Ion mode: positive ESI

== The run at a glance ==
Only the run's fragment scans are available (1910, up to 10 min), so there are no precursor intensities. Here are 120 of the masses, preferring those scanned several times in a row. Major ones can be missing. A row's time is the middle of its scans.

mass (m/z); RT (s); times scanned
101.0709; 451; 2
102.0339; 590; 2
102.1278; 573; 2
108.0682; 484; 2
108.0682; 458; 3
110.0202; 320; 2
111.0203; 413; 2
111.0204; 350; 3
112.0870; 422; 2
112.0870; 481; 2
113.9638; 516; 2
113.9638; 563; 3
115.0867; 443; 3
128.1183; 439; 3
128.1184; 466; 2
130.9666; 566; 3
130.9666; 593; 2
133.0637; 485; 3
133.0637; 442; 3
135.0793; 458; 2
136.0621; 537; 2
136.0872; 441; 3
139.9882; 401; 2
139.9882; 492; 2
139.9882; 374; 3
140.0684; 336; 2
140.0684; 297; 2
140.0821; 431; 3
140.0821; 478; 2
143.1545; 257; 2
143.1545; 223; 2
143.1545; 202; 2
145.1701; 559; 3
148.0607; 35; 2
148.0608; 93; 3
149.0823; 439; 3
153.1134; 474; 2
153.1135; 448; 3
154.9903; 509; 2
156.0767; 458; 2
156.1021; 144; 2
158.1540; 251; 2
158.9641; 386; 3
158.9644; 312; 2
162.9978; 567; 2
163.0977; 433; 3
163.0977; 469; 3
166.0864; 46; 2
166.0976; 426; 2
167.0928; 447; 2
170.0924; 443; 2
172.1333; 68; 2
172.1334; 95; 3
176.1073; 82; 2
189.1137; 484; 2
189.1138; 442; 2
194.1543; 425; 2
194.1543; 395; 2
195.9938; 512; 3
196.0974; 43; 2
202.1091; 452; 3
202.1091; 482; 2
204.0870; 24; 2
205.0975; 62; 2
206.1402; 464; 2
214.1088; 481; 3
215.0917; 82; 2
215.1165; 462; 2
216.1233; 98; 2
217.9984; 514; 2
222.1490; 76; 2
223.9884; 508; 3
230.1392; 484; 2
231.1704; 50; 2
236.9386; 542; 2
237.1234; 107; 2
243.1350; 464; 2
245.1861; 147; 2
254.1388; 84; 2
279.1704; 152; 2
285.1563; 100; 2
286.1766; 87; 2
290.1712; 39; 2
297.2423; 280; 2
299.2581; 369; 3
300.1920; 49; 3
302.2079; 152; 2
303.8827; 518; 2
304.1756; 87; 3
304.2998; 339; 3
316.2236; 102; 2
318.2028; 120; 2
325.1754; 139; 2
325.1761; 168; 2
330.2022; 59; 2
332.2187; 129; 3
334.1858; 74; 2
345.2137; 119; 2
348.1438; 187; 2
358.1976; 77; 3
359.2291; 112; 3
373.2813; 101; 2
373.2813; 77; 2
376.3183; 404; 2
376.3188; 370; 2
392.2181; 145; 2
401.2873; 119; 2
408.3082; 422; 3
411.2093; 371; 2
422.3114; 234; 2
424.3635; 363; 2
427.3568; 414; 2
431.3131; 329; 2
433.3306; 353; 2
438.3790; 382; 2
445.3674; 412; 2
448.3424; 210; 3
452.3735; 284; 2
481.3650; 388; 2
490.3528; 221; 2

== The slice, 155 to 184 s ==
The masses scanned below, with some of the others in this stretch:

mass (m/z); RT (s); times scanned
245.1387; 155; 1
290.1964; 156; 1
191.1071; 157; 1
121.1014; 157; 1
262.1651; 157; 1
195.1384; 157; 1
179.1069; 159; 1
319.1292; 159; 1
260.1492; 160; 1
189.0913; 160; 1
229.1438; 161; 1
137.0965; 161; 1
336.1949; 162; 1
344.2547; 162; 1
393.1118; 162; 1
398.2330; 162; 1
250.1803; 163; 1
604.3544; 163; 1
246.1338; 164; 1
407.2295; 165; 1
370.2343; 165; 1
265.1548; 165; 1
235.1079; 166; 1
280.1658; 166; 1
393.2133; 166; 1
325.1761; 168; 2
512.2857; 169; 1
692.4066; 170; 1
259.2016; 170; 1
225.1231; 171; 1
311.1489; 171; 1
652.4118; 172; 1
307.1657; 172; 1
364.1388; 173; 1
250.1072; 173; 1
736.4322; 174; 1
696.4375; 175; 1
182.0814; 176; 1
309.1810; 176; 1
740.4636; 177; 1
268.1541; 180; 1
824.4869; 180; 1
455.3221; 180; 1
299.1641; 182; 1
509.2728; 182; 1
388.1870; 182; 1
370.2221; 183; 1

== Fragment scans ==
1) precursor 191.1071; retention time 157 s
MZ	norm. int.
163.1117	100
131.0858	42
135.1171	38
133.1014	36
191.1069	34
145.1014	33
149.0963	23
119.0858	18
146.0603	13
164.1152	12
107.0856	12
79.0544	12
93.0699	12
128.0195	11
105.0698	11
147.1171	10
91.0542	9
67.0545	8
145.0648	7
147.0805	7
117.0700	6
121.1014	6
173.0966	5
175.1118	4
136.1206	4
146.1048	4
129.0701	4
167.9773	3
Ion formula C12H15O2+; adduct and structure open.
Peaks: 191.1069: C12H15O2+ precursor; 173.0966: C12H13O+ (loss of H2O); 163.1117: C11H15O+ (loss of CO); 149.0963: C10H13O+ (loss of C2H2O); 147.1171: C11H15+ (loss of CO2); 147.0805: C10H11O+ (loss of C2H4O); 145.1014: C11H13+ (loss of CH2O2); 145.0648: C10H9O+ (loss of C2H6O); 135.1171: C10H15+ (loss of C2O2); 133.1014: C10H13+ (loss of C2H2O2); 131.0858: C10H11+ (loss of C2H4O2); 121.1014: C9H13+ (loss of C3H2O2); 119.0858: C9H11+ (loss of C3H4O2); 117.0700: C9H9+ (loss of C3H6O2); 107.0856: C8H11+ (loss of C4H4O2); 105.0698: C8H9+ (loss of C4H6O2); 93.0699: C7H9+ (loss of C5H6O2); 91.0542: C7H7+; 79.0544: C6H7+; 67.0545: C5H7+

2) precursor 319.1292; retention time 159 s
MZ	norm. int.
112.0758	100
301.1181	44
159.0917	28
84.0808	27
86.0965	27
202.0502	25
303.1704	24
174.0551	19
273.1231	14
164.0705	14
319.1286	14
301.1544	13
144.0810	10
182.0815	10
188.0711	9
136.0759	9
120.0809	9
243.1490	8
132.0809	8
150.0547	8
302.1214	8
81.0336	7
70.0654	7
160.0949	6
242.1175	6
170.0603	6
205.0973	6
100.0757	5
Ion formula probably C16H19N2O5+.
Peaks: 319.1286: C16H19N2O5+ precursor; 301.1181: C16H17N2O4+ (loss of H2O); 273.1231: C15H17N2O3+ (loss of CH2O2); 242.1175: C15H16NO2+ (loss of CH3NO3); 205.0973: C11H13N2O2+; 202.0502: C11H8NO3+; 188.0711: C11H10NO2+; 182.0815: C9H12NO3+; 174.0551: C10H8NO2+; 170.0603: C11H8NO+; 164.0705: C9H10NO2+; 159.0917: C10H11N2+; 150.0547: C8H8NO2+; 144.0810: C10H10N+; 136.0759: C8H10NO+; 132.0809: C9H10N+; 120.0809: C8H10N+; 112.0758: C6H10NO+; 100.0757: C5H10NO+; 86.0965: C5H12N+; 84.0808: C5H10N+; 81.0336: C5H5O+; 70.0654: C4H8N+

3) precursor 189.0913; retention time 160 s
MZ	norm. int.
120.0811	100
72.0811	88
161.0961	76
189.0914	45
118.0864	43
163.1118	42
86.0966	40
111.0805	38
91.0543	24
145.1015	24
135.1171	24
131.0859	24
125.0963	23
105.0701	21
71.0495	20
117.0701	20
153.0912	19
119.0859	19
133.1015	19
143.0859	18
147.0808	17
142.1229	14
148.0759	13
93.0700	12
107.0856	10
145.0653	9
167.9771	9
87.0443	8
Precursor loses CO to 161.0961, C2H2O to 147.0808, CO2 to 145.1015, CH2O2 to 143.0859. Small ions: 145.1015 C11H13+, 143.0859 C11H11+, 142.1229 C8H16NO+, 133.1015 C10H13+, 131.0859 C10H11+, 125.0963 C8H13O+, 120.0811 C8H10N+, 119.0859 C9H11+, 117.0701 C9H9+, 111.0805 C7H11O+, 107.0856 C8H11+, 105.0701 C8H9+, 93.0700 C7H9+, 91.0543 C7H7+, 86.0966 C5H12N+, 72.0811 C4H10N+, 71.0495 C4H7O+. Possible markers: 120.0811 (phenylalanine immonium), 91.0543 (benzyl or tropylium), 86.0966 (leucine or isoleucine immonium).

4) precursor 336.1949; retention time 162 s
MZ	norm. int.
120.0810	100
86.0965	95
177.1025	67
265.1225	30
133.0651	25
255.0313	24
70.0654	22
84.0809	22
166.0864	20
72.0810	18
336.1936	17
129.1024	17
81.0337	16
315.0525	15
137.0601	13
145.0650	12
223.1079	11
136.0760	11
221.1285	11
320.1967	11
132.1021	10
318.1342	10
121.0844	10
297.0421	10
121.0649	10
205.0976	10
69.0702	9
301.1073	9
Small ions: 137.0601 C8H9O2+, 136.0760 C8H10NO+, 132.1021 C6H14NO2+, 129.1024 C6H13N2O+, 121.0649 C8H9O+, 120.0810 C8H10N+, 86.0965 C5H12N+, 84.0809 C5H10N+, 81.0337 C5H5O+, 72.0810 C4H10N+, 70.0654 C4H8N+, 69.0702 C5H9+. Possible markers: 120.0810 (phenylalanine immonium), 86.0965 (leucine or isoleucine immonium), 84.0809 (lysine or pipecolate immonium). Tentative formulas, best first: C14H30N3O4S+, score 0.34.

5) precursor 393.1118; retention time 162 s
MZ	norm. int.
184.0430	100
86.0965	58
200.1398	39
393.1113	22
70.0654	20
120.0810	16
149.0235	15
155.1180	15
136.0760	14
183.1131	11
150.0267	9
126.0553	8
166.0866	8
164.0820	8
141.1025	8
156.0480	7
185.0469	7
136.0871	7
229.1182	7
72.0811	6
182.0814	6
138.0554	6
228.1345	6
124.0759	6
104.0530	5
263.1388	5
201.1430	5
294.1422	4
Ion formula probably C18H21N2O6S+.
Peaks: 393.1113: C18H21N2O6S+ precursor; 263.1388: C14H19N2O3+; 229.1182: C10H17N2O4+; 184.0430: C8H10NO2S+; 183.1131: C9H15N2O2+; 182.0814: C9H12NO3+; 166.0866: C9H12NO2+; 156.0480: C7H10NOS+; 155.1180: C8H15N2O+; 149.0235: C8H5O3+; 141.1025: C7H13N2O+; 138.0554: C7H8NO2+; 136.0760: C8H10NO+; 126.0553: C6H8NO2+; 124.0759: C7H10NO+; 120.0810: C8H10N+; 104.0530: C4H10NS+; 86.0965: C5H12N+; 72.0811: C4H10N+; 70.0654: C4H8N+

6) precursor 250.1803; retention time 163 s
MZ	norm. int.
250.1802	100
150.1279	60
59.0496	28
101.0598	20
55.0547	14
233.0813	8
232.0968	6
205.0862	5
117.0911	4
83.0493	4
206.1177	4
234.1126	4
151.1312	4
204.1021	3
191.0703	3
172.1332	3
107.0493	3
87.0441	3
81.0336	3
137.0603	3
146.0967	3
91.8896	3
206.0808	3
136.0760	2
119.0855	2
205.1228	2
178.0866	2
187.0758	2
Ion formula C15H24NO2+; adduct and structure open.
Peaks: 250.1802: C15H24NO2+ precursor; 206.1177: C12H16NO2+ (loss of C3H8); 205.1228: C13H17O2+ (loss of C2H7N); 172.1332: C9H18NO2+ (loss of C6H6); 150.1279: C10H16N+; 146.0967: C10H12N+; 137.0603: C8H9O2+; 136.0760: C8H10NO+; 119.0855: C9H11+; 117.0911: C6H13O2+; 107.0493: C7H7O+; 101.0598: C5H9O2+; 87.0441: C4H7O2+; 83.0493: C5H7O+; 81.0336: C5H5O+; 59.0496: C3H7O+; 55.0547: C4H7+

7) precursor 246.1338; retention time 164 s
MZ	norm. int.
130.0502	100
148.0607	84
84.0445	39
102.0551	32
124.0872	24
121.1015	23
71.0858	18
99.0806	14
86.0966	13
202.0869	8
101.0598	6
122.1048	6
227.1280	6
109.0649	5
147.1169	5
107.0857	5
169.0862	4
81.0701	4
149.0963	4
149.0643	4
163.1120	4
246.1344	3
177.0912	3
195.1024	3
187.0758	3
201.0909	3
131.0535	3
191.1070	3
Likely formula C11H19NO5 ([M+H]+, ion C11H20NO5+). Class: Carboxylic acids and derivatives.
Peaks: 246.1344: C11H20NO5+ precursor; 169.0862: C9H13O3+ (loss of C2H7NO2); 149.0963: C10H13O+; 148.0607: C5H10NO4+ (loss of C6H10O); 130.0502: C5H8NO3+; 121.1015: C9H13+; 109.0649: C7H9O+; 107.0857: C8H11+; 102.0551: C4H8NO2+; 101.0598: C5H9O2+; 99.0806: C6H11O+; 86.0966: C5H12N+; 84.0445: C4H6NO+; 81.0701: C6H9+; 71.0858: C5H11+

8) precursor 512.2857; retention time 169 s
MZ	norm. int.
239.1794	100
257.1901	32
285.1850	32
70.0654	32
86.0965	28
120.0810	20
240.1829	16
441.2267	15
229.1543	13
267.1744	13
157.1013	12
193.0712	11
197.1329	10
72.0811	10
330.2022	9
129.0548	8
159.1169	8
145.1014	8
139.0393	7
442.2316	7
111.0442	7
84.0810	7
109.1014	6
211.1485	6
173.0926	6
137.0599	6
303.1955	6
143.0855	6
Ion formula probably C26H42NO9+.
Peaks: 441.2267: C26H33O6+; 303.1955: C19H27O3+; 285.1850: C19H25O2+; 267.1744: C19H23O+; 257.1901: C18H25O+; 239.1794: C18H23+; 211.1485: C16H19+; 197.1329: C15H17+; 193.0712: C7H13O6+; 159.1169: C12H15+; 157.1013: C12H13+; 145.1014: C11H13+; 143.0855: C11H11+; 139.0393: C7H7O3+; 137.0599: C8H9O2+; 129.0548: C6H9O3+; 111.0442: C6H7O2+; 109.1014: C8H13+

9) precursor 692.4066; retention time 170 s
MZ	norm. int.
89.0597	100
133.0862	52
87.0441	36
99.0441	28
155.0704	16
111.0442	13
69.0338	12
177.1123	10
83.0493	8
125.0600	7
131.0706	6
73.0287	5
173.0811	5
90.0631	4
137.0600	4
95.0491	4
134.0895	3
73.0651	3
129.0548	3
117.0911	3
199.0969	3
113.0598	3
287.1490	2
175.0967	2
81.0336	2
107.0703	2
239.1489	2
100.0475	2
Likely formula C30H58O16 ([M+NH4]+, ion C30H62NO16+).
Peaks: 177.1123: C8H17O4+; 173.0811: C8H13O4+; 155.0704: C8H11O3+; 133.0862: C6H13O3+; 131.0706: C6H11O3+; 125.0600: C7H9O2+; 111.0442: C6H7O2+; 99.0441: C5H7O2+; 89.0597: C4H9O2+; 87.0441: C4H7O2+; 83.0493: C5H7O+; 73.0287: C3H5O2+; 69.0338: C4H5O+

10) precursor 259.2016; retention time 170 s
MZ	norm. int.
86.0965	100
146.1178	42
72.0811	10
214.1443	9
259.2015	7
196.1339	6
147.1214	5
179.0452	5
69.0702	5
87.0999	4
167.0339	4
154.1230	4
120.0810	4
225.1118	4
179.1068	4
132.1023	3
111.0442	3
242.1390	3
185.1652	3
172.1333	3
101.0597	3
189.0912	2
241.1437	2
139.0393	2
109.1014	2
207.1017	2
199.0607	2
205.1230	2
Likely formula C13H26N2O3 ([M+H]+, ion C13H27N2O3+). Class: Carboxylic acids and derivatives.
Peaks: 259.2015: C13H27N2O3+ precursor; 214.1443: C11H20NO3+ (loss of C2H7N); 196.1339: C11H18NO2+; 154.1230: C9H16NO+; 146.1178: C7H16NO2+; 86.0965: C5H12N+; 72.0811: C4H10N+; 69.0702: C5H9+

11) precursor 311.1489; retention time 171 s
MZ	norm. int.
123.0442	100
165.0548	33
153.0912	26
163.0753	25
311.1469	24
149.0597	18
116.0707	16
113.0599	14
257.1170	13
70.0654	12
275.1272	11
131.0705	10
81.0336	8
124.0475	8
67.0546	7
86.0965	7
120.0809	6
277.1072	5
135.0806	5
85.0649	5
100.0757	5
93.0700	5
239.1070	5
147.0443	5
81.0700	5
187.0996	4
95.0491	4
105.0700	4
Precursor loses 2 H2O to 275.1272, 3 H2O to 257.1170. Small ions: 135.0806 C9H11O+, 131.0705 C6H11O3+, 123.0442 C7H7O2+, 120.0809 C8H10N+, 116.0707 C5H10NO2+, 113.0599 C6H9O2+, 86.0965 C5H12N+, 85.0649 C5H9O+, 81.0336 C5H5O+, 70.0654 C4H8N+, 67.0546 C5H7+.

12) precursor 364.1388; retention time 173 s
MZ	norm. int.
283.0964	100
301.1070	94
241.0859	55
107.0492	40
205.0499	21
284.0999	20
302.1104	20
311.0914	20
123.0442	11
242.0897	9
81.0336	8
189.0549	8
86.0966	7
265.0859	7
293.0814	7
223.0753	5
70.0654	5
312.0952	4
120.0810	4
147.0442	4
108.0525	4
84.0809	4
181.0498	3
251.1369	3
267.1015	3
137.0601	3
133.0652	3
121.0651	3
Likely formula C18H18O7 ([M+NH4]+, ion C18H22NO7+).
Peaks: 311.0914: C18H15O5+ (loss of 2 H2O + NH3); 301.1070: C17H17O5+ (loss of CH5NO2); 293.0814: C18H13O4+; 283.0964: C17H15O4+; 265.0859: C17H13O3+; 241.0859: C15H13O3+; 223.0753: C15H11O2+; 205.0499: C11H9O4+; 189.0549: C11H9O3+; 147.0442: C9H7O2+; 123.0442: C7H7O2+; 107.0492: C7H7O+; 81.0336: C5H5O+

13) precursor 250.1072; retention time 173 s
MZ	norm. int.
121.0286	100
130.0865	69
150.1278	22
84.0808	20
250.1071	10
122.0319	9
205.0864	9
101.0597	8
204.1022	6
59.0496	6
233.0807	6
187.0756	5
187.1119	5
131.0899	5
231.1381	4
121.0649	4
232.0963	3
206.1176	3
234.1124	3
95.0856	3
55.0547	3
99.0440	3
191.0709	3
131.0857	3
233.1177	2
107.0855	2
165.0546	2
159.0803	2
Likely formula C13H15NO4 ([M+H]+, ion C13H16NO4+).
Ranked candidates for C13H15NO4 [M+H]+: 1-(4-hydroxybenzoyl)piperidine-2-carboxylic acid, O=C(O)C1CCCCN1C(=O)c1ccc(O)cc1 (11%); 1-(4-hydroxybenzoyl)-2-methylpyrrolidine-2-carboxylic acid, CC1(C(=O)O)CCCN1C(=O)c1ccc(O)cc1 (5%); other (84%)
Peaks: 250.1071: C13H16NO4+ precursor; 233.0807: C13H13O4+ (loss of NH3); 205.0864: C12H13O3+ (loss of CH3NO); 204.1022: C12H14NO2+ (loss of CH2O2); 187.0756: C12H11O2+ (loss of CH5NO2); 150.1278: C10H16N+ (loss of C3O4); 130.0865: C6H12NO2+; 121.0649: C8H9O+; 121.0286: C7H5O2+; 101.0597: C5H9O2+; 84.0808: C5H10N+; 59.0496: C3H7O+

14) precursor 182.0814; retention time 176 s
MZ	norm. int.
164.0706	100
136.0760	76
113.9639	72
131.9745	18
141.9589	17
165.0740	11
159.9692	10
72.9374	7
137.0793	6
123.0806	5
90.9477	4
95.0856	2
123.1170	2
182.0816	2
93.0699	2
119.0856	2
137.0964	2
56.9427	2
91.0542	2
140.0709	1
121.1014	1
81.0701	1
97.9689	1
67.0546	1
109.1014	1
Likely formula C9H11NO3 ([M+H]+, ion C9H12NO3+).
Peaks: 182.0816: C9H12NO3+ precursor; 164.0706: C9H10NO2+ (loss of H2O); 136.0760: C8H10NO+ (loss of CH2O2); 123.0806: C8H11O+ (loss of CHNO2)

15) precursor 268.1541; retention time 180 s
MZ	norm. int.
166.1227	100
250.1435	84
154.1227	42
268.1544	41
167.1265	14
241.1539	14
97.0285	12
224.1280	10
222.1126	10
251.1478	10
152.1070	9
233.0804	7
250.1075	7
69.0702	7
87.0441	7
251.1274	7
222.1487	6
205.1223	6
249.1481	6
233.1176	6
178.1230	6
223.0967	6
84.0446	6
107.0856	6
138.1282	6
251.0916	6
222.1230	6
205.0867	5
Likely formula C14H21NO4 ([M+H]+, ion C14H22NO4+).
Peaks: 268.1544: C14H22NO4+ precursor; 251.1274: C14H19O4+ (loss of NH3); 250.1435: C14H20NO3+ (loss of H2O); 233.1176: C14H17O3+ (loss of H2O + NH3); 224.1280: C12H18NO3+ (loss of C2H4O); 223.0967: C12H15O4+ (loss of C2H7N); 222.1487: C13H20NO2+ (loss of CH2O2); 222.1126: C12H16NO3+ (loss of C2H6O); 205.1223: C13H17O2+ (loss of CH5NO2); 205.0867: C12H13O3+; 178.1230: C11H16NO+ (loss of C3H6O3); 166.1227: C10H16NO+; 154.1227: C9H16NO+; 152.1070: C9H14NO+; 138.1282: C9H16N+; 107.0856: C8H11+; 97.0285: C5H5O2+; 87.0441: C4H7O2+; 84.0446: C4H6NO+; 69.0702: C5H9+

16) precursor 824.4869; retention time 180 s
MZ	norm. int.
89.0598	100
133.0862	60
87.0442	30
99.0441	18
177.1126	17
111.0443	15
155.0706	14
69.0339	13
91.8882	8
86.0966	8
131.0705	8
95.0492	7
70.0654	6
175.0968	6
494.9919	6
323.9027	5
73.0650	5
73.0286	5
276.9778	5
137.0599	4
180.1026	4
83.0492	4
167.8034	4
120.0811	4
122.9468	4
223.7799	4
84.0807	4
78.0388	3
Ion formula probably C36H74NO19+.
Ranked candidates for C36H70O19 [M+NH4]+: OCCOCCOCCOCCOCCOCCOCCOCCOC1COC2C(OCCOCCOCCOCCOCCOCCOCCO)COC12 (in silico) (9%); OCCOCCOCCOCCOCCOCCOCCOCCOCCOC1COC2C(OCCOCCOCCOCCOCCOCCO)COC12 (in silico) (3%); other (88%)
Peaks: 180.1026: C10H14NO2+; 177.1126: C8H17O4+; 175.0968: C8H15O4+; 155.0706: C8H11O3+; 137.0599: C8H9O2+; 133.0862: C6H13O3+; 131.0705: C6H11O3+; 111.0443: C6H7O2+; 99.0441: C5H7O2+; 95.0492: C6H7O+; 89.0598: C4H9O2+; 87.0442: C4H7O2+; 83.0492: C5H7O+; 73.0650: C4H9O+; 73.0286: C3H5O2+; 69.0339: C4H5O+

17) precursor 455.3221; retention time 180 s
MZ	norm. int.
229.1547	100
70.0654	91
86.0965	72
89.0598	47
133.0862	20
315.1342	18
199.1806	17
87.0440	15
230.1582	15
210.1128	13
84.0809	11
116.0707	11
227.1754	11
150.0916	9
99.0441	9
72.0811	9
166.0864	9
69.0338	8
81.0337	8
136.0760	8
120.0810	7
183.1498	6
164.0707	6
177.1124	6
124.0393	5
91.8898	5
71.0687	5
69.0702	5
Likely formula C23H42N4O5 ([M+H]+, ion C23H43N4O5+). Class: Polypeptides.
Peaks: 229.1547: C11H21N2O3+; 227.1754: C12H23N2O2+; 210.1128: C11H16NO3+; 199.1806: C11H23N2O+; 183.1498: C10H19N2O+; 166.0864: C9H12NO2+; 164.0707: C9H10NO2+; 150.0916: C9H12NO+; 136.0760: C8H10NO+; 124.0393: C6H6NO2+; 120.0810: C8H10N+; 116.0707: C5H10NO2+; 99.0441: C5H7O2+; 87.0440: C4H7O2+; 86.0965: C5H12N+; 84.0809: C5H10N+; 81.0337: C5H5O+; 72.0811: C4H10N+; 70.0654: C4H8N+; 69.0702: C5H9+; 69.0338: C4H5O+

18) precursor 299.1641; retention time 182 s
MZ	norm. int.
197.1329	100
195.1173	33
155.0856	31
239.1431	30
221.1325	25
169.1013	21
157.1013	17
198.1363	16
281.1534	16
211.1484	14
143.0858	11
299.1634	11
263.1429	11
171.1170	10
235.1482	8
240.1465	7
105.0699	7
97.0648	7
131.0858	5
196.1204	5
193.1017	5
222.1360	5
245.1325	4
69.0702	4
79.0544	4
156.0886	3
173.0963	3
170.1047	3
Ion formula C19H23O3+; adduct and structure open.
Peaks: 299.1634: C19H23O3+ precursor; 281.1534: C19H21O2+ (loss of H2O); 263.1429: C19H19O+ (loss of 2 H2O); 239.1431: C17H19O+ (loss of C2H4O2); 235.1482: C18H19+ (loss of CH2O2 + H2O); 221.1325: C17H17+ (loss of C2H6O3); 211.1484: C16H19+ (loss of C3H4O3); 197.1329: C15H17+; 195.1173: C15H15+; 193.1017: C15H13+; 171.1170: C13H15+; 169.1013: C13H13+; 157.1013: C12H13+; 155.0856: C12H11+; 143.0858: C11H11+; 131.0858: C10H11+; 105.0699: C8H9+; 97.0648: C6H9O+

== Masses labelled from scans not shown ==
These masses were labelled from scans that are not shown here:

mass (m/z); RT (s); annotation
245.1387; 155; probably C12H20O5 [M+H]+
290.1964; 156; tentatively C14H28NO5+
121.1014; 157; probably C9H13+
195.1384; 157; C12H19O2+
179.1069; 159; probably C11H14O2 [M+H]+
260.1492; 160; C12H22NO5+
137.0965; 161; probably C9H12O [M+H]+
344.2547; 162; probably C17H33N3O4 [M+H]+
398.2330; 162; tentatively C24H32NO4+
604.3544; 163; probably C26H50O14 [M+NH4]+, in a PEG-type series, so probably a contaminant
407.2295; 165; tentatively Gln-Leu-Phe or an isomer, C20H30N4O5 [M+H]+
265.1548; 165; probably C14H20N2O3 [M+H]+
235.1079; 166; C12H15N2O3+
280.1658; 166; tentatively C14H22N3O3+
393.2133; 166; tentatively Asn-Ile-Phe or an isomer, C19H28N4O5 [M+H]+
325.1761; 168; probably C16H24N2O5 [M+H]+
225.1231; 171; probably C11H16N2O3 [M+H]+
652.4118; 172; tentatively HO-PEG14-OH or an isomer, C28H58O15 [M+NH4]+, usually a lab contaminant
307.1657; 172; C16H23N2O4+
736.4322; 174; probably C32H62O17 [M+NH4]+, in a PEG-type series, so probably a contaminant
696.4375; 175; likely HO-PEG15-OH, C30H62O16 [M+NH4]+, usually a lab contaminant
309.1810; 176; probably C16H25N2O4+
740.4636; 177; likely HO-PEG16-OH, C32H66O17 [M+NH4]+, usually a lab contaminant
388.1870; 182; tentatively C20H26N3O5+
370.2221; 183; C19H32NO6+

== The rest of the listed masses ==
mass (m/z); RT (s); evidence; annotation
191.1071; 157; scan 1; C12H15O2+
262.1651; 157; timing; probably [M+NH4]+ of the molecule that gives 245.1387 (C12H20O5)
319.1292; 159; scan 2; tentatively C16H19N2O5+
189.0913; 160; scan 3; unknown
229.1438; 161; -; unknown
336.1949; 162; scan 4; unknown
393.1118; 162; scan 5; tentatively C18H21N2O6S+
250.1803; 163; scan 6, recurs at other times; C15H24NO2+ (perhaps background, or a peak's tail)
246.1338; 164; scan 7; probably C11H19NO5 [M+H]+
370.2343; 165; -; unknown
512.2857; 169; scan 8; tentatively C26H42NO9+
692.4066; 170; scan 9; probably C30H58O16 [M+NH4]+, in a PEG-type series, so probably a contaminant
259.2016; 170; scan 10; probably C13H26N2O3 [M+H]+
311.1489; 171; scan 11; unknown
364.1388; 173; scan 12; probably C18H18O7 [M+NH4]+
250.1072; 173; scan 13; probably C13H15NO4 [M+H]+
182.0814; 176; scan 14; probably C9H11NO3 [M+H]+
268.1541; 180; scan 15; probably C14H21NO4 [M+H]+
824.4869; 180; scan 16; tentatively C36H74NO19+, in a PEG-type series, so probably a contaminant
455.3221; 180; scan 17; probably C23H42N4O5 [M+H]+
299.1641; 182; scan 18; C19H23O3+
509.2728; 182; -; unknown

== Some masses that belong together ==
- At 155 s, 2 masses probably come from one molecule, C12H20O5: 245.1387 [M+H]+ and 262.1651 [M+NH4]+.